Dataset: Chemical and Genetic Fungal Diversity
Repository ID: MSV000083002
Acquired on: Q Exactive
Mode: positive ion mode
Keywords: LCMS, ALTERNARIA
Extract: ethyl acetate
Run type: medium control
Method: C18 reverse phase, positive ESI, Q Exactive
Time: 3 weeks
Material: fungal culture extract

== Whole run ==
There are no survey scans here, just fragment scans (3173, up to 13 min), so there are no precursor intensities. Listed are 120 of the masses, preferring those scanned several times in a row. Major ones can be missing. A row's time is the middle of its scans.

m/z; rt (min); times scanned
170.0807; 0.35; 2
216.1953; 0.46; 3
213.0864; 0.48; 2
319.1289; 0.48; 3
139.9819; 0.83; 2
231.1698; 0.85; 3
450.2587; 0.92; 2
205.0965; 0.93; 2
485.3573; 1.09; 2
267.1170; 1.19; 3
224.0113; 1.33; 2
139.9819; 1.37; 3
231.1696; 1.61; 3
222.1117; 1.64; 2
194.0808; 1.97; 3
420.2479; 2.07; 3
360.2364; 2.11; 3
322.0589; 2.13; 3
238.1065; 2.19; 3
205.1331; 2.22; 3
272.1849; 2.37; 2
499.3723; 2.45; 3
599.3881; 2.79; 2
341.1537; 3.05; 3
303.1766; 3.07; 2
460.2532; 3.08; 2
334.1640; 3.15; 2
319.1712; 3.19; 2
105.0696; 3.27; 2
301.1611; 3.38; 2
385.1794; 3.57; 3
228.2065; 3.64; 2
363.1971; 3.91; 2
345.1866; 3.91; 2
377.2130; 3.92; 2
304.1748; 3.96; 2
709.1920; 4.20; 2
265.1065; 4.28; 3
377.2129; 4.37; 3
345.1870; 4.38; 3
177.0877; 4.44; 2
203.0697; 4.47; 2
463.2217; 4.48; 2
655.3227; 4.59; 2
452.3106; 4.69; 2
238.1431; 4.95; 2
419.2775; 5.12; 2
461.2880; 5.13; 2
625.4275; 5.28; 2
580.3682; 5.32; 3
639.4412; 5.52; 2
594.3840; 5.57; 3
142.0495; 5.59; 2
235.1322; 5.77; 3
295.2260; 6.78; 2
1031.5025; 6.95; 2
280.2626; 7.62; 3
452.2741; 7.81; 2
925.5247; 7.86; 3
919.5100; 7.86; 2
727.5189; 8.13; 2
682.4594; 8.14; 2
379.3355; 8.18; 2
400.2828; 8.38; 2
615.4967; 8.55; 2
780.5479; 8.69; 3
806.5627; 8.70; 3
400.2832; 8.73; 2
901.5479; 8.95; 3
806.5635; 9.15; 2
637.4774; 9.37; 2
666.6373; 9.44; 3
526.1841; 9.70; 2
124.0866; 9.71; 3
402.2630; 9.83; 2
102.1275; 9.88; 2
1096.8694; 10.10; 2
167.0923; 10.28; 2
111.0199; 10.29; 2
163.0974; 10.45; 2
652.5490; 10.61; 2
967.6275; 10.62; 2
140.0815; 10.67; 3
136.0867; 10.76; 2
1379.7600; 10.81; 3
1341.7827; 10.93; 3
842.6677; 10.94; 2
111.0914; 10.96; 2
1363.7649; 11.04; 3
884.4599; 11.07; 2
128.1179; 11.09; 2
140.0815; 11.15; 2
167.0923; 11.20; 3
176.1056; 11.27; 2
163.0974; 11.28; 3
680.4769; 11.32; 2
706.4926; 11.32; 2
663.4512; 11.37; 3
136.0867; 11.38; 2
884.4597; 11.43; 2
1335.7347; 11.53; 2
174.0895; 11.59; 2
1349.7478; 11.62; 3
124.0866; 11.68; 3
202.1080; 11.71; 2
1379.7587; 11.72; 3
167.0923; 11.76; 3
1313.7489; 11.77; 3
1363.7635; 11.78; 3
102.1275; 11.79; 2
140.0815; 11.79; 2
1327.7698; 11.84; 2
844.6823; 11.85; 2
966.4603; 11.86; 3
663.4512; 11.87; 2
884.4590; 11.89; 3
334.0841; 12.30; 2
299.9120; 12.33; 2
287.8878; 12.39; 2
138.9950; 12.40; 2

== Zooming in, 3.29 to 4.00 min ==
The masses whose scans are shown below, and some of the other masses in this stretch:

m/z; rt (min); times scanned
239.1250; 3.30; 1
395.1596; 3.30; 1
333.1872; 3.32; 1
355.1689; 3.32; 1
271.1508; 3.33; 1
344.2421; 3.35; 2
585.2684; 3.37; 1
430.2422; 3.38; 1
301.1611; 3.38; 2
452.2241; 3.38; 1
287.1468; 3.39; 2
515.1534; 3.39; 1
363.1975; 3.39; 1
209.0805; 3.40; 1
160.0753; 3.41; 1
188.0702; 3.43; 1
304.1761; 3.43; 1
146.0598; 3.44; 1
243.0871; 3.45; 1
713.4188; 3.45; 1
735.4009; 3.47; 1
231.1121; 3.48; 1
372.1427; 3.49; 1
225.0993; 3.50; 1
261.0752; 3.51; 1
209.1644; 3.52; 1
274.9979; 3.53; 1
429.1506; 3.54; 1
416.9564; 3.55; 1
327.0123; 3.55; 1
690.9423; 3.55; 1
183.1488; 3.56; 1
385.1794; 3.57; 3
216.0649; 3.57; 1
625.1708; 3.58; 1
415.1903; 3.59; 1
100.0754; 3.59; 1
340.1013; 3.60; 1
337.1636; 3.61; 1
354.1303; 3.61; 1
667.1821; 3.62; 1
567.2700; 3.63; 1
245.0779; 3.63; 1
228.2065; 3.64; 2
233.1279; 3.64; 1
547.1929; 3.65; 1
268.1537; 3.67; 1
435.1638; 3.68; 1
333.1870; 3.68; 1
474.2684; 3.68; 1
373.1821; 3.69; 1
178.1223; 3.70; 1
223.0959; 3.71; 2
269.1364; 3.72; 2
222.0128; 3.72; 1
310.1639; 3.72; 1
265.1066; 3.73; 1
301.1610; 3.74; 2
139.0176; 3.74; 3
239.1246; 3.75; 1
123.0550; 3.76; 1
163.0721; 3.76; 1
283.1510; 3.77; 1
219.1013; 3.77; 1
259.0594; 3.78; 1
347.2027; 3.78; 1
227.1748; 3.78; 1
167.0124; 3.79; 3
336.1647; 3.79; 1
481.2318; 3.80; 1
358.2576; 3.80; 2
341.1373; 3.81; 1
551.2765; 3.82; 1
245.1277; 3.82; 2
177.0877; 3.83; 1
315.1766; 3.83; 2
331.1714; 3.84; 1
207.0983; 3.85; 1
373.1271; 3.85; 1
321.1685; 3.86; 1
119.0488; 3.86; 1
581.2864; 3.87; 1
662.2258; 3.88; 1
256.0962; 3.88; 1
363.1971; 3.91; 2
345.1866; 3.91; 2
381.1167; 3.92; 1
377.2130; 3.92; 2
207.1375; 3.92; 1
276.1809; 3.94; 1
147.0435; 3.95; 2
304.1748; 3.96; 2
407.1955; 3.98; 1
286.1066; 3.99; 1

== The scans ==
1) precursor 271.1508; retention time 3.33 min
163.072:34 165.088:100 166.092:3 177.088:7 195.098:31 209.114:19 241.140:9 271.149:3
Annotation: Composition C12H24NaO5+; not identified further. Another ion of the same compound would help confirm this. Confidence 0.94.
Fragment ions: 165.088 C8H14NaO2+ | 195.098 C9H16NaO3+ (loss of C3H8O2) | 209.114 C10H18NaO3+ (loss of C2H6O2) | 241.140 C11H22NaO4+ (loss of CH2O) | 271.149 C12H24NaO5+ (precursor)

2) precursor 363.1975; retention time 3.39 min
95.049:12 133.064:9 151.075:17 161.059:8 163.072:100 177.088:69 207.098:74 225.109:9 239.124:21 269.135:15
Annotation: Ion C13H27N6O6+, likely [M+H]+ of C13H26N6O6; structure open. Confidence 0.91. Likely class: Organonitrogen compounds.
Chance of each structure for C13H26N6O6 [M+H]+: COCN(CO)c1nc(N(CO)COC)nc(N(COC)COC)n1 (46%) | COCN(COC)c1nc(N(CO)CO)nc(N(COC)COC)n1 (23%) | not listed (31%)
Fragment ions: 95.049 C6H7O+ | 133.064 C9H9O+ | 151.075 C9H11O2+ | 163.072 C6H7N6+ | 177.088 C7H9N6+ | 269.135 C10H17N6O3+

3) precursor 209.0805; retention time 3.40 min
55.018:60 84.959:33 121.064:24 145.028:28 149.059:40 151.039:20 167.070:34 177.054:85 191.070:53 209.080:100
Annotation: Formula C11H12O4, ion [M+H]+. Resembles Sinapaldehyde (COc1cc(C=CC=O)cc(OC)c1O) but not peak for peak; possibly an isomer. Compound class: Benzenoids / Phenols.
Fragment ions: 55.018 C3H3O+ | 121.064 C8H9O+ (loss of C3H4O3) | 145.028 C9H5O2+ | 149.059 C9H9O2+ (loss of C2H4O2) | 177.054 C10H9O3+ (loss of CH4O) | 191.070 C11H11O3+ (loss of H2O) | 209.080 C11H13O4+ (precursor)

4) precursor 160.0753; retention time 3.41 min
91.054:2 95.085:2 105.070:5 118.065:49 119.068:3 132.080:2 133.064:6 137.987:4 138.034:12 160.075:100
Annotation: Ion C10H10NO+, likely [M+H]+ of C10H9NO; structure open. Confidence 0.96.
Chance of each structure for C10H9NO [M+H]+: 3-oxo-2-phenylbutanenitrile, CC(=O)C(C#N)c1ccccc1 (27%) | not listed (73%)
Fragment ions: 91.054 C7H7+ (loss of C3H3NO) | 105.070 C8H9+ (loss of C2HNO) | 118.065 C8H8N+ (loss of C2H2O) | 133.064 C9H9O+ (loss of HCN) | 160.075 C10H10NO+ (precursor)

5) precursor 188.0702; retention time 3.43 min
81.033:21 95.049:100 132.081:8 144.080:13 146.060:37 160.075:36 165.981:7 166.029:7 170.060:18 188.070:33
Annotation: Composition C11H10NO2+; not identified further. Confidence 1.00.
Fragment ions: 81.033 C5H5O+ | 95.049 C6H7O+ (loss of C5H3NO) | 132.081 C9H10N+ (loss of C2O2) | 144.080 C10H10N+ (loss of CO2) | 146.060 C9H8NO+ (loss of C2H2O) | 160.075 C10H10NO+ (loss of CO) | 170.060 C11H8NO+ (loss of H2O) | 188.070 C11H10NO2+ (precursor)

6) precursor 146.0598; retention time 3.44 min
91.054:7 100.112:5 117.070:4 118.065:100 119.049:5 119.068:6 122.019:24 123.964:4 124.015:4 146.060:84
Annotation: Composition C9H8NO+; not identified further. Confidence 1.00. Likely class: Indoles and derivatives.
Fragment ions: 91.054 C7H7+ (loss of C2HNO) | 118.065 C8H8N+ (loss of CO) | 119.049 C8H7O+ (loss of HCN) | 146.060 C9H8NO+ (precursor)

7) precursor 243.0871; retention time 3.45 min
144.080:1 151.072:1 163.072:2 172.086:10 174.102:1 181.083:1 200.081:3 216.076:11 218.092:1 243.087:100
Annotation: [M+H]+, C12H10N4O2, Oc1nc(O)c2nc3cc(C)c(C)cc3nc2n1, lumichrome [level 2]. Compound class: Pteridines and derivatives.
Fragment ions: 172.086 C10H10N3+ (loss of C2HNO2) | 200.081 C11H10N3O+ (loss of HNCO) | 216.076 C11H10N3O2+ (loss of HCN) | 243.087 C12H11N4O2+ (precursor)

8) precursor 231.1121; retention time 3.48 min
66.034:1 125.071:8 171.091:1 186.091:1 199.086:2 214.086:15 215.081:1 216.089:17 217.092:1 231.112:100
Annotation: Ion C13H15N2O2+, likely [M+H]+ of C13H14N2O2; structure open. Confidence 0.97. Likely class: Organooxygen compounds.
Fragment ions: 66.034 C4H4N+ | 125.071 C6H9N2O+ | 171.091 C11H11N2+ (loss of C2H4O2) | 186.091 C12H12NO+ (loss of CH3NO) | 199.086 C12H11N2O+ (loss of CH4O) | 214.086 C13H12NO2+ (loss of NH3) | 215.081 C12H11N2O2+ (loss of CH4) | 216.089 C12H12N2O2+• | 231.112 C13H15N2O2+ (precursor)

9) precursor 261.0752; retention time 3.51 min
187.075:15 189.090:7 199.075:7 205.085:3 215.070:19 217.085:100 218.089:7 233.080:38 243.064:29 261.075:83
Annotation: Ion C14H13O5+, likely [M+H]+ of C14H12O5; structure open. Confidence 0.90.
Chance of each structure: 1-deoxyrubralactone, COc1cc(O)c2c(=O)oc3c(c2c1)C(C)CC3=O as [M+H]+ (19%) | Alternarienonic acid, COc1cc(O)c(C(=O)O)c(C2=C(C)CC(O)C2=O)c1 as [M+H-H2O]+ (7%) | not listed (74%)
Fragment ions: 187.075 C12H11O2+ (loss of C2H2O3) | 189.090 C12H13O2+ (loss of C2O3) | 199.075 C13H11O2+ (loss of CH2O3) | 215.070 C13H11O3+ (loss of CH2O2) | 217.085 C13H13O3+ (loss of CO2) | 233.080 C13H13O4+ (loss of CO) | 243.064 C14H11O4+ (loss of H2O) | 261.075 C14H13O5+ (precursor)

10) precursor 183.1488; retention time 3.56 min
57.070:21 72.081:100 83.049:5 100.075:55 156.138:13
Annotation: Composition C10H19N2O+; not identified further. Confidence 1.00.
Fragment ions: 57.070 C4H9+ | 72.081 C4H10N+ | 83.049 C5H7O+ | 100.075 C5H10NO+ (loss of C5H9N) | 156.138 C9H18NO+ (loss of HCN)

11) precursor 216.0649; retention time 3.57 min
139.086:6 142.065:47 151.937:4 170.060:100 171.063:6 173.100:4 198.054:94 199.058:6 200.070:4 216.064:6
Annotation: Ion C12H10NO3+, likely [M+H]+ of C12H9NO3; structure open. Confidence 0.94.
Fragment ions: 142.065 C10H8N+ (loss of C2H2O3) | 170.060 C11H8NO+ (loss of CH2O2) | 198.054 C12H8NO2+ (loss of H2O) | 216.064 C12H10NO3+ (precursor)

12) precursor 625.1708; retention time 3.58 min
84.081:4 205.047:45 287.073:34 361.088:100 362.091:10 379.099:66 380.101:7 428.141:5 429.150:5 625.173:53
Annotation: Ion C26H34NaO16+, likely [M+Na]+ of C26H34O16; structure open. Confidence 0.99. Likely class: Cinnamic acids and derivatives.
Fragment ions: 205.047 C9H10NaO4+ | 287.073 C10H16NaO8+ | 361.088 C16H18NaO8+ | 379.099 C16H20NaO9+ | 429.150 C21H26NaO8+ | 625.173 C26H34NaO16+ (precursor)

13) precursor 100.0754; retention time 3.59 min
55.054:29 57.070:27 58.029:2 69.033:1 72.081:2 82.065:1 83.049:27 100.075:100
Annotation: Composition C5H10NO+; not identified further. Confidence 1.00.
Fragment ions: 55.054 C4H7+ (loss of CH3NO) | 57.070 C4H9+ (loss of HNCO) | 58.029 C2H4NO+ (loss of C3H6) | 69.033 C4H5O+ (loss of CH5N) | 72.081 C4H10N+ (loss of CO) | 83.049 C5H7O+ (loss of NH3) | 100.075 C5H10NO+ (precursor)

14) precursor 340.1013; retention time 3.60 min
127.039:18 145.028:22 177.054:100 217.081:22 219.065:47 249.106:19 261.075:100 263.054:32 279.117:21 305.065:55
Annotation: Ion C15H18NO8+, likely [M+NH4]+ of C15H14O8; structure open. Confidence 0.90.
Chance of each structure for C15H14O8 [M+NH4]+: COc1cc(O)c(C(=O)O)c(C2=CC(=O)OC2(C)CC(=O)O)c1 (29%) | COc1cc(O)c2c(c1)C1(CC(=O)O)OC(=O)CC1(C)OC2=O (16%) | COc1cc(O)c2c(c1)C(=CC(=O)O)C(C)(CC(=O)O)OC2=O (14%) | COc1cc(O)c2c(c1)C1(CC(=O)OC1(C)CC(=O)O)OC2=O (6%) | not listed (35%)
Fragment ions: 127.039 C6H7O3+ | 145.028 C9H5O2+ | 177.054 C10H9O3+ | 219.065 C12H11O4+ | 261.075 C14H13O5+ (loss of CH5NO3) | 263.054 C13H11O6+ (loss of C2H7NO2) | 305.065 C15H13O7+ (loss of H2O + NH3)

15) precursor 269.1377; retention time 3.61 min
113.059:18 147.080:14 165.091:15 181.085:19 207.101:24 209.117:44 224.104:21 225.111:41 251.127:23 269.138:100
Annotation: Composition C14H21O5+; not identified further. Confidence 1.00.
Fragment ions: 113.059 C6H9O2+ | 147.080 C10H11O+ | 165.091 C10H13O2+ | 181.085 C10H13O3+ (loss of C4H8O2) | 207.101 C12H15O3+ (loss of C2H6O2) | 209.117 C12H17O3+ (loss of C2H4O2) | 224.104 C12H16O4+• | 225.111 C12H17O4+ (loss of C2H4O) | 251.127 C14H19O4+ (loss of H2O) | 269.138 C14H21O5+ (precursor)

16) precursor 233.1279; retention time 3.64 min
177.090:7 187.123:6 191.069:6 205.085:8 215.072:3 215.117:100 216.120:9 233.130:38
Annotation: Composition C13H17N2O2+; not identified further. Confidence 1.00.
Fragment ions: 177.090 C11H13O2+ (loss of C2H4N2) | 187.123 C12H15N2+ (loss of CH2O2) | 215.117 C13H15N2O+ (loss of H2O) | 233.130 C13H17N2O2+ (precursor)

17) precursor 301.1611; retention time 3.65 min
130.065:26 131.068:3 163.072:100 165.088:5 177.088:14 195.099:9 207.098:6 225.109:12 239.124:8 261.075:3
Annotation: Ion C11H21N6O4+, likely [M+H]+ of C11H20N6O4; structure open. Confidence 0.93.
Chance of each structure: COCNc1nc(N(CO)COC)nc(N(CO)COC)n1 as [M+H-H2O]+ (18%) | COCNc1nc(NC(C)=O)nc(N(COC)COC)n1 as [M+H]+ (7%) | COCN(CO)c1nc(NCO)nc(N(COC)COC)n1 as [M+H-H2O]+ (6%) | COCNc1nc(N(C)COC)nc(N(C=O)COC)n1 as [M+H]+ (4%) | not listed (65%)
Fragment ions: 163.072 C6H7N6+ | 165.088 C6H9N6+ | 195.099 C7H11N6O+ | 207.098 C8H11N6O+ | 225.109 C8H13N6O2+ (loss of C3H8O2) | 239.124 C9H15N6O2+ (loss of C2H6O2)

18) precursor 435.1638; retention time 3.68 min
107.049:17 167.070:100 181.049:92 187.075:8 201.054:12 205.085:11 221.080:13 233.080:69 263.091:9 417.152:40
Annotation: Ion C22H27O9+, likely [M+H]+ of C22H26O9; structure open. Confidence 1.00. Likely class: Furanoid lignans.
Chance of each structure for C22H26O9 [M+H]+: Ciwujiatone, COc1cc(C(=O)C2COC(c3cc(OC)c(O)c(OC)c3)C2CO)cc(OC)c1O (45%) | COc1cc(C2OCC3C2COC3(O)c2cc(OC)c(O)c(OC)c2)cc(OC)c1O (in silico) (3%) | not listed (52%)
Fragment ions: 107.049 C7H7O+ | 167.070 C9H11O3+ | 181.049 C9H9O4+ | 187.075 C12H11O2+ | 201.054 C12H9O3+ | 205.085 C12H13O3+ | 221.080 C12H13O4+ | 233.080 C13H13O4+ | 263.091 C14H15O5+ | 417.152 C22H25O8+ (loss of H2O)

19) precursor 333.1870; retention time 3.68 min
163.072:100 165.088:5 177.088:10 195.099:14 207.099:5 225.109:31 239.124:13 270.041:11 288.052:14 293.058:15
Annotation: Ion C12H25N6O5+, likely [M+H]+ of C12H24N6O5; structure open. Confidence 0.94.
Chance of each structure for C12H24N6O5 [M+H]+: COCN(COC)c1nc(NCO)nc(N(COC)COC)n1 (47%) | COCNc1nc(N(CO)COC)nc(N(COC)COC)n1 (30%) | not listed (23%)
Fragment ions: 163.072 C6H7N6+ | 165.088 C6H9N6+ | 177.088 C7H9N6+ | 239.124 C9H15N6O2+

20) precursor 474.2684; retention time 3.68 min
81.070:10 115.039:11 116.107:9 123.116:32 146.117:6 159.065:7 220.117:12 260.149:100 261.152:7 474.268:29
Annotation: Ion C23H40NO9+, likely [M+H]+ of C23H39NO9; structure open. Confidence 0.93. Likely class: Carboxylic acids and derivatives.
Chance of each structure for C23H39NO9 [M+H]+: COC(=O)CCC(=O)OCCOCCN1C(C)(C)CC(OC(=O)CCC(=O)OC)CC1(C)C (in silico) (22%) | not listed (78%)
Fragment ions: 81.070 C6H9+ | 115.039 C5H7O3+ | 116.107 C6H14NO+ | 123.116 C9H15+ | 146.117 C7H16NO2+ | 159.065 C7H11O4+ | 220.117 C9H18NO5+ | 260.149 C12H22NO5+ | 474.268 C23H40NO9+ (precursor)

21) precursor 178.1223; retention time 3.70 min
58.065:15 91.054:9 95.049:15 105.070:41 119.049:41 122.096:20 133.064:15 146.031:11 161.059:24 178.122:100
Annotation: Composition C11H16NO+; not identified further. Confidence 0.96.
Chance of each structure for C11H16NO [M]+: (2-formylphenyl)methyl-trimethylazanium, C[N+](C)(C)Cc1ccccc1C=O (25%) | trimethyl(phenacyl)azanium, C[N+](C)(C)CC(=O)c1ccccc1 (4%) | (3-formylphenyl)methyl-trimethylazanium, C[N+](C)(C)Cc1cccc(C=O)c1 (3%) | not listed (68%)
Fragment ions: 58.065 C3H8N+ | 91.054 C7H7+ (loss of C4H9NO) | 95.049 C6H7O+ (loss of C5H9N) | 105.070 C8H9+ (loss of C3H7NO) | 119.049 C8H7O+ (loss of C3H9N) | 122.096 C8H12N+ (loss of C3H4O) | 133.064 C9H9O+ (loss of C2H7N) | 178.122 C11H16NO+ (precursor)

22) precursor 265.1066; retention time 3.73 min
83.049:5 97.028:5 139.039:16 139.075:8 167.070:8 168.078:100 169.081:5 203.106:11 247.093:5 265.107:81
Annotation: Composition C14H17O5+; not identified further. Confidence 0.99. Likely class: Pyrans.
Fragment ions: 83.049 C5H7O+ | 97.028 C5H5O2+ | 139.039 C7H7O3+ | 139.075 C8H11O2+ | 167.070 C9H11O3+ (loss of C5H6O2) | 168.078 C9H12O3+• | 203.106 C13H15O2+ (loss of CH2O3) | 265.107 C14H17O5+ (precursor)

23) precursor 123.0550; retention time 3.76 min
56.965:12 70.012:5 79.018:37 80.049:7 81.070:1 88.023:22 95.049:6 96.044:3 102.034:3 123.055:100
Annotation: Ion C6H7N2O+, likely [M+H]+ of C6H6N2O; structure open.

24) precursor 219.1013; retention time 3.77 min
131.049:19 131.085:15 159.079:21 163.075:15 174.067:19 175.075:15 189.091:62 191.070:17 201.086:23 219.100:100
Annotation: Composition C13H15O3+; not identified further. Confidence 0.99.
Chance of each structure: 6-(4-hydroxy-3-methoxyphenyl)hexa-3,5-dien-2-one, COc1cc(C=CC=CC(C)=O)ccc1O as [M+H]+ (6%) | CC(=O)c1ccc2c(c1)C(O)C(C(C)(C)O)O2 as [M+H-H2O]+ (4%) | 1-(4-hydroxy-3-methoxyphenyl)hexa-1,4-dien-3-one, CC=CC(=O)C=Cc1ccc(O)c(OC)c1 as [M+H]+ (3%) | not listed (87%)
Fragment ions: 131.049 C9H7O+ (loss of C4H8O2) | 131.085 C10H11+ (loss of C3H4O3) | 159.079 C11H11O+ (loss of C2H4O2) | 163.075 C10H11O2+ (loss of C3H4O) | 174.067 C11H10O2+• | 175.075 C11H11O2+ (loss of C2H4O) | 189.091 C12H13O2+ (loss of CH2O) | 191.070 C11H11O3+ (loss of C2H4) | 219.100 C13H15O3+ (precursor)

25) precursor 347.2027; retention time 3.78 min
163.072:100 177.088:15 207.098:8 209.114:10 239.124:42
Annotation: [M+H]+ of C13H26N6O5; best candidate, uncertain: COCNc1nc(N(COC)COC)nc(N(COC)COC)n1. Confidence 0.69. Likely class: Triazines.
Chance of each structure for C13H26N6O5 [M+H]+: COCNc1nc(N(COC)COC)nc(N(COC)COC)n1 (69%) | not listed (31%)
Fragment ions: 163.072 C6H7N6+ | 177.088 C7H9N6+

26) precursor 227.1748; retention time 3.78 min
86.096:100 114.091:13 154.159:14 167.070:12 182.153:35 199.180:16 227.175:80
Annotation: Composition C12H23N2O2+; not identified further. Confidence 1.00. Likely class: Carboxylic acids and derivatives.
Fragment ions: 86.096 C5H12N+ | 114.091 C6H12NO+ | 154.159 C10H20N+ (loss of C2H3NO2) | 182.153 C11H20NO+ (loss of CH3NO) | 199.180 C11H23N2O+ (loss of CO) | 227.175 C12H23N2O2+ (precursor)

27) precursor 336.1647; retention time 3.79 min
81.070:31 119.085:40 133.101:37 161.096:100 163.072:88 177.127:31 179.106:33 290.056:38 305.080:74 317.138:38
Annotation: By mass alone: 133.101 C10H13+, 119.085 C9H11+, 81.070 C6H9+.

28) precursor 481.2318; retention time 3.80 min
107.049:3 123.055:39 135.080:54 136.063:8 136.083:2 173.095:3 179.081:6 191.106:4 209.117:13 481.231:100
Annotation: Composition C27H33N2O6+; not identified further. Confidence 0.94. Likely class: Benzene and substituted derivatives.
Fragment ions: 107.049 C7H7O+ | 123.055 C6H7N2O+ | 135.080 C9H11O+ | 136.063 C7H8N2O+• | 173.095 C12H13O+ | 179.081 C9H11N2O2+ | 191.106 C12H15O2+ | 209.117 C12H17O3+ | 481.231 C27H33N2O6+ (precursor)

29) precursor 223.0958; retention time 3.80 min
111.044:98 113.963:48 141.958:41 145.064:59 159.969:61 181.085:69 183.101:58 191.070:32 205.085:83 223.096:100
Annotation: Ion C12H15O4+, likely [M+H]+ of C12H14O4; structure open. Confidence 0.86.
Fragment ions: 111.044 C6H7O2+ | 145.064 C10H9O+ (loss of C2H6O3) | 181.085 C10H13O3+ (loss of C2H2O) | 191.070 C11H11O3+ (loss of CH4O) | 205.085 C12H13O3+ (loss of H2O) | 223.096 C12H15O4+ (precursor)

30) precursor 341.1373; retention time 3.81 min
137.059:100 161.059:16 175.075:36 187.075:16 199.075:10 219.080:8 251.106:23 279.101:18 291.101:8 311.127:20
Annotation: Composition C20H21O5+; not identified further. Confidence 1.00.
Fragment ions: 137.059 C8H9O2+ | 161.059 C10H9O2+ | 175.075 C11H11O2+ | 187.075 C12H11O2+ | 199.075 C13H11O2+ | 219.080 C16H11O+ | 251.106 C17H15O2+ (loss of C3H6O3) | 279.101 C18H15O3+ (loss of C2H6O2) | 291.101 C19H15O3+ | 311.127 C19H19O4+ (loss of CH2O)

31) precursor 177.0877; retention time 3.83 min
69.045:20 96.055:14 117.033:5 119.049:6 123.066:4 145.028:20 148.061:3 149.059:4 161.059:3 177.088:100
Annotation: Tentative composition C7H9N6+. Confidence 0.81.
Fragment ions: 69.045 C3H5N2+ | 96.055 C4H6N3+ (loss of C3H3N3) | 123.066 C5H7N4+ (loss of C2H2N2) | 148.061 C6H6N5+ (loss of CH3N) | 177.088 C7H9N6+ (precursor)

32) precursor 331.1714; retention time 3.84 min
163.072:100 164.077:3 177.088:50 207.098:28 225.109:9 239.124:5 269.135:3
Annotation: Tentative composition C12H23N6O5+. Confidence 0.78.
Chance of each structure: COCN(COC)c1nc(NC=O)nc(N(COC)COC)n1 as [M+H]+ (8%) | COCN(CO)c1nc(N(CO)COC)nc(N(CO)COC)n1 as [M+H-H2O]+ (6%) | COCN(CO)c1nc(N(CO)CO)nc(N(COC)COC)n1 as [M+H-H2O]+ (3%) | not listed (83%)
Fragment ions: 163.072 C6H7N6+ | 177.088 C7H9N6+ | 225.109 C8H13N6O2+ | 239.124 C9H15N6O2+ (loss of C3H8O3)

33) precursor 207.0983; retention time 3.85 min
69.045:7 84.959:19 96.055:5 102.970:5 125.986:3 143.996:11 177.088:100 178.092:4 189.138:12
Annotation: Tentative composition C10H16NaO3+. A better scan would help confirm this. Confidence 0.79.
Fragment ions: 177.088 C9H14NaO2+ (loss of CH2O)

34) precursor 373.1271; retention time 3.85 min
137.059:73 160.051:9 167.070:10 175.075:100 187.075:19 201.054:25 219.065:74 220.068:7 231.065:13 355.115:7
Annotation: Ion C20H21O7+, likely [M+H]+ of C20H20O7; structure open. Confidence 0.98.
Fragment ions: 137.059 C8H9O2+ | 167.070 C9H11O3+ | 175.075 C11H11O2+ | 187.075 C12H11O2+ | 201.054 C12H9O3+ | 219.065 C12H11O4+ | 231.065 C13H11O4+

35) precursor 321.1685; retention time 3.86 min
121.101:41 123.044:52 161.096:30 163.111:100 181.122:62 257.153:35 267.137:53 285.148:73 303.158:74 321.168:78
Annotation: Ion C18H25O5+, likely [M+H]+ of C18H24O5; structure open. Confidence 0.97.
Chance of each structure for C18H24O5 [M+H]+: CC12CCC3C(CCC4(O)C(O)C(=O)C=CC34O)C1CCC2=O (4%) | Tricycloalternarene L, CC(CCC(=O)O)C1=CCC2(C)OC3=C(CC12)C(=O)CCC3O (3%) | Tricycloalternarene a, CC(CCC(=O)O)C1=CCC2(C)OC3=C(CC12)C(=O)C(O)CC3 (3%) | not listed (90%)
Fragment ions: 121.101 C9H13+ | 123.044 C7H7O2+ | 161.096 C11H13O+ | 163.111 C11H15O+ | 181.122 C11H17O2+ | 257.153 C17H21O2+ (loss of CH2O2 + H2O) | 267.137 C18H19O2+ (loss of 3 H2O) | 285.148 C18H21O3+ (loss of 2 H2O) | 303.158 C18H23O4+ (loss of H2O) | 321.168 C18H25O5+ (precursor)

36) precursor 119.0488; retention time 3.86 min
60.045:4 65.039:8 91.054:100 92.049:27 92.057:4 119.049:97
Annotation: Composition C8H7O+; not identified further. Possibly formed in the source. Confidence 0.99.
Fragment ions: 65.039 C5H5+ (loss of C3H2O) | 91.054 C7H7+ (loss of CO) | 119.049 C8H7O+ (precursor)

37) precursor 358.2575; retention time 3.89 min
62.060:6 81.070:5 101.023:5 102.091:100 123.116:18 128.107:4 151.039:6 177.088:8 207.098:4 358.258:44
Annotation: Tentative composition C19H36NO5+. Confidence 0.61.
Chance of each structure for C19H35NO5 [M+H]+: CCCCOC(=O)CCC(=O)OC1CC(C)(C)N(CCO)C(C)(C)C1 (in silico) (12%) | not listed (88%)
Fragment ions: 62.060 C2H8NO+ | 81.070 C6H9+ | 101.023 C4H5O3+ | 102.091 C5H12NO+ | 123.116 C9H15+ | 151.039 C8H7O3+ | 358.258 C19H36NO5+ (precursor)

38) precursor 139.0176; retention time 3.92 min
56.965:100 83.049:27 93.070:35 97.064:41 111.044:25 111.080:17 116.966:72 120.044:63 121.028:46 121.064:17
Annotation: Probably not a sample metabolite as such: calcium adduct ion, CaC4H7N2O+. A better scan would help confirm this. Confidence 0.77.

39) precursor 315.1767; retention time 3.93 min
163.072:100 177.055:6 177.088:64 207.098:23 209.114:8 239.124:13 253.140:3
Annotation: Tentative composition C12H23N6O4+. Another ion of the same compound would help confirm this. Confidence 0.80.
Fragment ions: 163.072 C6H7N6+ | 209.114 C8H13N6O+ | 239.124 C9H15N6O2+ (loss of C3H8O2)

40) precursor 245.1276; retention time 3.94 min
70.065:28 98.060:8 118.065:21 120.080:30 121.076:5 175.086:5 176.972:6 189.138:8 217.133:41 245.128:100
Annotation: Ion C14H17N2O2+, likely [M+H]+ of C14H16N2O2; structure open. Confidence 0.96.
Chance of each structure for C14H16N2O2 [M+H]+: 3-benzylidene-6-propan-2-ylpiperazine-2,5-dione, CC(C)C1NC(=O)C(=Cc2ccccc2)NC1=O (36%) | cyclo(L-Phe-D-Pro), O=C1NC(Cc2ccccc2)C(=O)N2CCCC12 (21%) | CC(C)C1C(=O)NC(c2ccccc2)=CN1C=O (8%) | not listed (35%)
Fragment ions: 70.065 C4H8N+ | 98.060 C5H8NO+ | 118.065 C8H8N+ | 120.080 C8H10N+ | 121.076 C7H9N2+ | 175.086 C10H11N2O+ (loss of C4H6O) | 189.138 C12H17N2+ (loss of C2O2) | 217.133 C13H17N2O+ (loss of CO) | 245.128 C14H17N2O2+ (precursor)

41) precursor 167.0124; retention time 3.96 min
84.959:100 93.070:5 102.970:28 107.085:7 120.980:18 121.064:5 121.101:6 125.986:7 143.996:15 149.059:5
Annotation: Reads as inorganic or metal-containing ion. Confidence 0.80.

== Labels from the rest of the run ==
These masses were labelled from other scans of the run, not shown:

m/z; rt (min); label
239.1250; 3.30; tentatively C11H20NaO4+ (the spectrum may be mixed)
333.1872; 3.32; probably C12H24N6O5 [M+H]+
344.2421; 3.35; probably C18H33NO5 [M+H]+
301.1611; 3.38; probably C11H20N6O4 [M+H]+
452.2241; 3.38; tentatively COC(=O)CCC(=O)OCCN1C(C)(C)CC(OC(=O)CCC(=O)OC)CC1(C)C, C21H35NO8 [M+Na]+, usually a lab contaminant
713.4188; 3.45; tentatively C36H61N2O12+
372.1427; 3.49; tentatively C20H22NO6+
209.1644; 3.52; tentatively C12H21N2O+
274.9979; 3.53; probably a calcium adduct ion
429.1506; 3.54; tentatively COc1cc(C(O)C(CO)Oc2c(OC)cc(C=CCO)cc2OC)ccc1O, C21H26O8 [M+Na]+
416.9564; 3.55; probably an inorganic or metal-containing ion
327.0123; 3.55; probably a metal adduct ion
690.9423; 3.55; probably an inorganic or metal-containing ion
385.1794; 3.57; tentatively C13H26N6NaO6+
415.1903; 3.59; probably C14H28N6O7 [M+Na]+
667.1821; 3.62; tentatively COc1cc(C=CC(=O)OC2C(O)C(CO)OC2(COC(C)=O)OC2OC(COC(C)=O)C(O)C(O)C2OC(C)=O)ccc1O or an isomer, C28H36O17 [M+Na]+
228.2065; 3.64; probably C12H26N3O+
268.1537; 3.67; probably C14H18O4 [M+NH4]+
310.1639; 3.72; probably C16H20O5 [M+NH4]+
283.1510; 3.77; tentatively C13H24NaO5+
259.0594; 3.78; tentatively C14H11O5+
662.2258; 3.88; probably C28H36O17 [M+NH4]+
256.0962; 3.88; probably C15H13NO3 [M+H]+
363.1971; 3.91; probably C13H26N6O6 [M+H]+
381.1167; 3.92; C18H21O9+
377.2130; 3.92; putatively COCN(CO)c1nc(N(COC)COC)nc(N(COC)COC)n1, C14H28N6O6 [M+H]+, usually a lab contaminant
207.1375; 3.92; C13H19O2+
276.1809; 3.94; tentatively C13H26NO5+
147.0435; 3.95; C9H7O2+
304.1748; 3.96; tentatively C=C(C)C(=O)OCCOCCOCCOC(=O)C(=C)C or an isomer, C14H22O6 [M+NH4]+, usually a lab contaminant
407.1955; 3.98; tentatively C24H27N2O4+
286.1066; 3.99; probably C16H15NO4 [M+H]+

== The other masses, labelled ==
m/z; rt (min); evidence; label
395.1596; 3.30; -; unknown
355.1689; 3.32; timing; probably [M+Na]+ of the molecule that gives 333.1872 (C12H24N6O5)
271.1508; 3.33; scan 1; probably C12H24NaO5+
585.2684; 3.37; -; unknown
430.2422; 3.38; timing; probably [M+H]+ of the molecule that gives 452.2241 (C21H35NO8), usually a lab contaminant
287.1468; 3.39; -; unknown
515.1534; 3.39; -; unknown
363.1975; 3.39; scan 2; probably C13H26N6O6 [M+H]+
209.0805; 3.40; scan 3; tentatively Sinapaldehyde or an isomer, C11H12O4 [M+H]+
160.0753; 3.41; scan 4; probably C10H9NO [M+H]+
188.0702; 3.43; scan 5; C11H10NO2+
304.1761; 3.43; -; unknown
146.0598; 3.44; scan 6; C9H8NO+
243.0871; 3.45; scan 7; putatively lumichrome, C12H10N4O2 [M+H]+
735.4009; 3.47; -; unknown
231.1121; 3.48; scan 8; probably C13H14N2O2 [M+H]+
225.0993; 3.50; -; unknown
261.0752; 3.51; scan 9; probably C14H12O5 [M+H]+
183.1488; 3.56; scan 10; C10H19N2O+
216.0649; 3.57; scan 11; probably C12H9NO3 [M+H]+
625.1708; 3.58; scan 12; probably C26H34O16 [M+Na]+
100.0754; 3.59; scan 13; C5H10NO+
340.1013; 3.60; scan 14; probably C15H14O8 [M+NH4]+
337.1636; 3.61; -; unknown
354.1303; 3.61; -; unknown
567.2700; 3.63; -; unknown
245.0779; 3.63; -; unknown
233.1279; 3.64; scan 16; C13H17N2O2+
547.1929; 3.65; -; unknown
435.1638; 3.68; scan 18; probably C22H26O9 [M+H]+
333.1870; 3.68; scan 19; probably C12H24N6O5 [M+H]+
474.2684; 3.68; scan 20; probably C23H39NO9 [M+H]+
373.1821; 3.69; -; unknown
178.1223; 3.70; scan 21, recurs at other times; C11H16NO+ (perhaps background, or a peak's tail)
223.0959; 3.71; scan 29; probably C12H14O4 [M+H]+
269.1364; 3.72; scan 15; C14H21O5+
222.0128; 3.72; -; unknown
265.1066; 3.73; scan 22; C14H17O5+
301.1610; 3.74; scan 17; probably C11H20N6O4 [M+H]+
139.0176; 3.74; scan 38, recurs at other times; probably a calcium adduct ion (perhaps background, or a peak's tail)
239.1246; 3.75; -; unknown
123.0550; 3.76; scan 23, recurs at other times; probably C6H6N2O [M+H]+ (perhaps background, or a peak's tail)
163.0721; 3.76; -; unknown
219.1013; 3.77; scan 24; C13H15O3+
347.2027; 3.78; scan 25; tentatively COCNc1nc(N(COC)COC)nc(N(COC)COC)n1, C13H26N6O5 [M+H]+, usually a lab contaminant
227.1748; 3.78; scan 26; C12H23N2O2+
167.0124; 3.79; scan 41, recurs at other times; probably an inorganic or metal-containing ion (perhaps background, or a peak's tail)
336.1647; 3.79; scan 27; unknown
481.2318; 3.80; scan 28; C27H33N2O6+
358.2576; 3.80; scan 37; tentatively C19H36NO5+
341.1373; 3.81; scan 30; C20H21O5+
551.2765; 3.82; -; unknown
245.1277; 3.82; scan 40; probably C14H16N2O2 [M+H]+
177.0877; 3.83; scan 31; tentatively C7H9N6+
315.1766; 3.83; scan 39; tentatively C12H23N6O4+
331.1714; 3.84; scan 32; tentatively C12H23N6O5+
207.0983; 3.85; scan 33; tentatively C10H16NaO3+
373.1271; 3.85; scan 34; probably C20H20O7 [M+H]+
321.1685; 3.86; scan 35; probably C18H24O5 [M+H]+
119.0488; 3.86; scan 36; C8H7O+
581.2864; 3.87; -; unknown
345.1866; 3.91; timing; probably [M+H-H2O]+ of the molecule that gives 363.1971 (C13H26N6O6)

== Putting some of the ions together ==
- At 3.32 min, 2 masses probably come from one molecule, C12H24N6O5: 333.1872 [M+H]+ and 355.1689 [M+Na]+.
- At 3.38 min, 2 masses probably come from one molecule, tentatively COC(=O)CCC(=O)OCCN1C(C)(C)CC(OC(=O)CCC(=O)OC)CC1(C)C (C21H35NO8), usually a lab contaminant: 452.2241 [M+Na]+ and 430.2422 [M+H]+.
- At 3.91 min, 2 masses probably come from one molecule, C13H26N6O6: 363.1971 [M+H]+ and 345.1866 [M+H-H2O]+.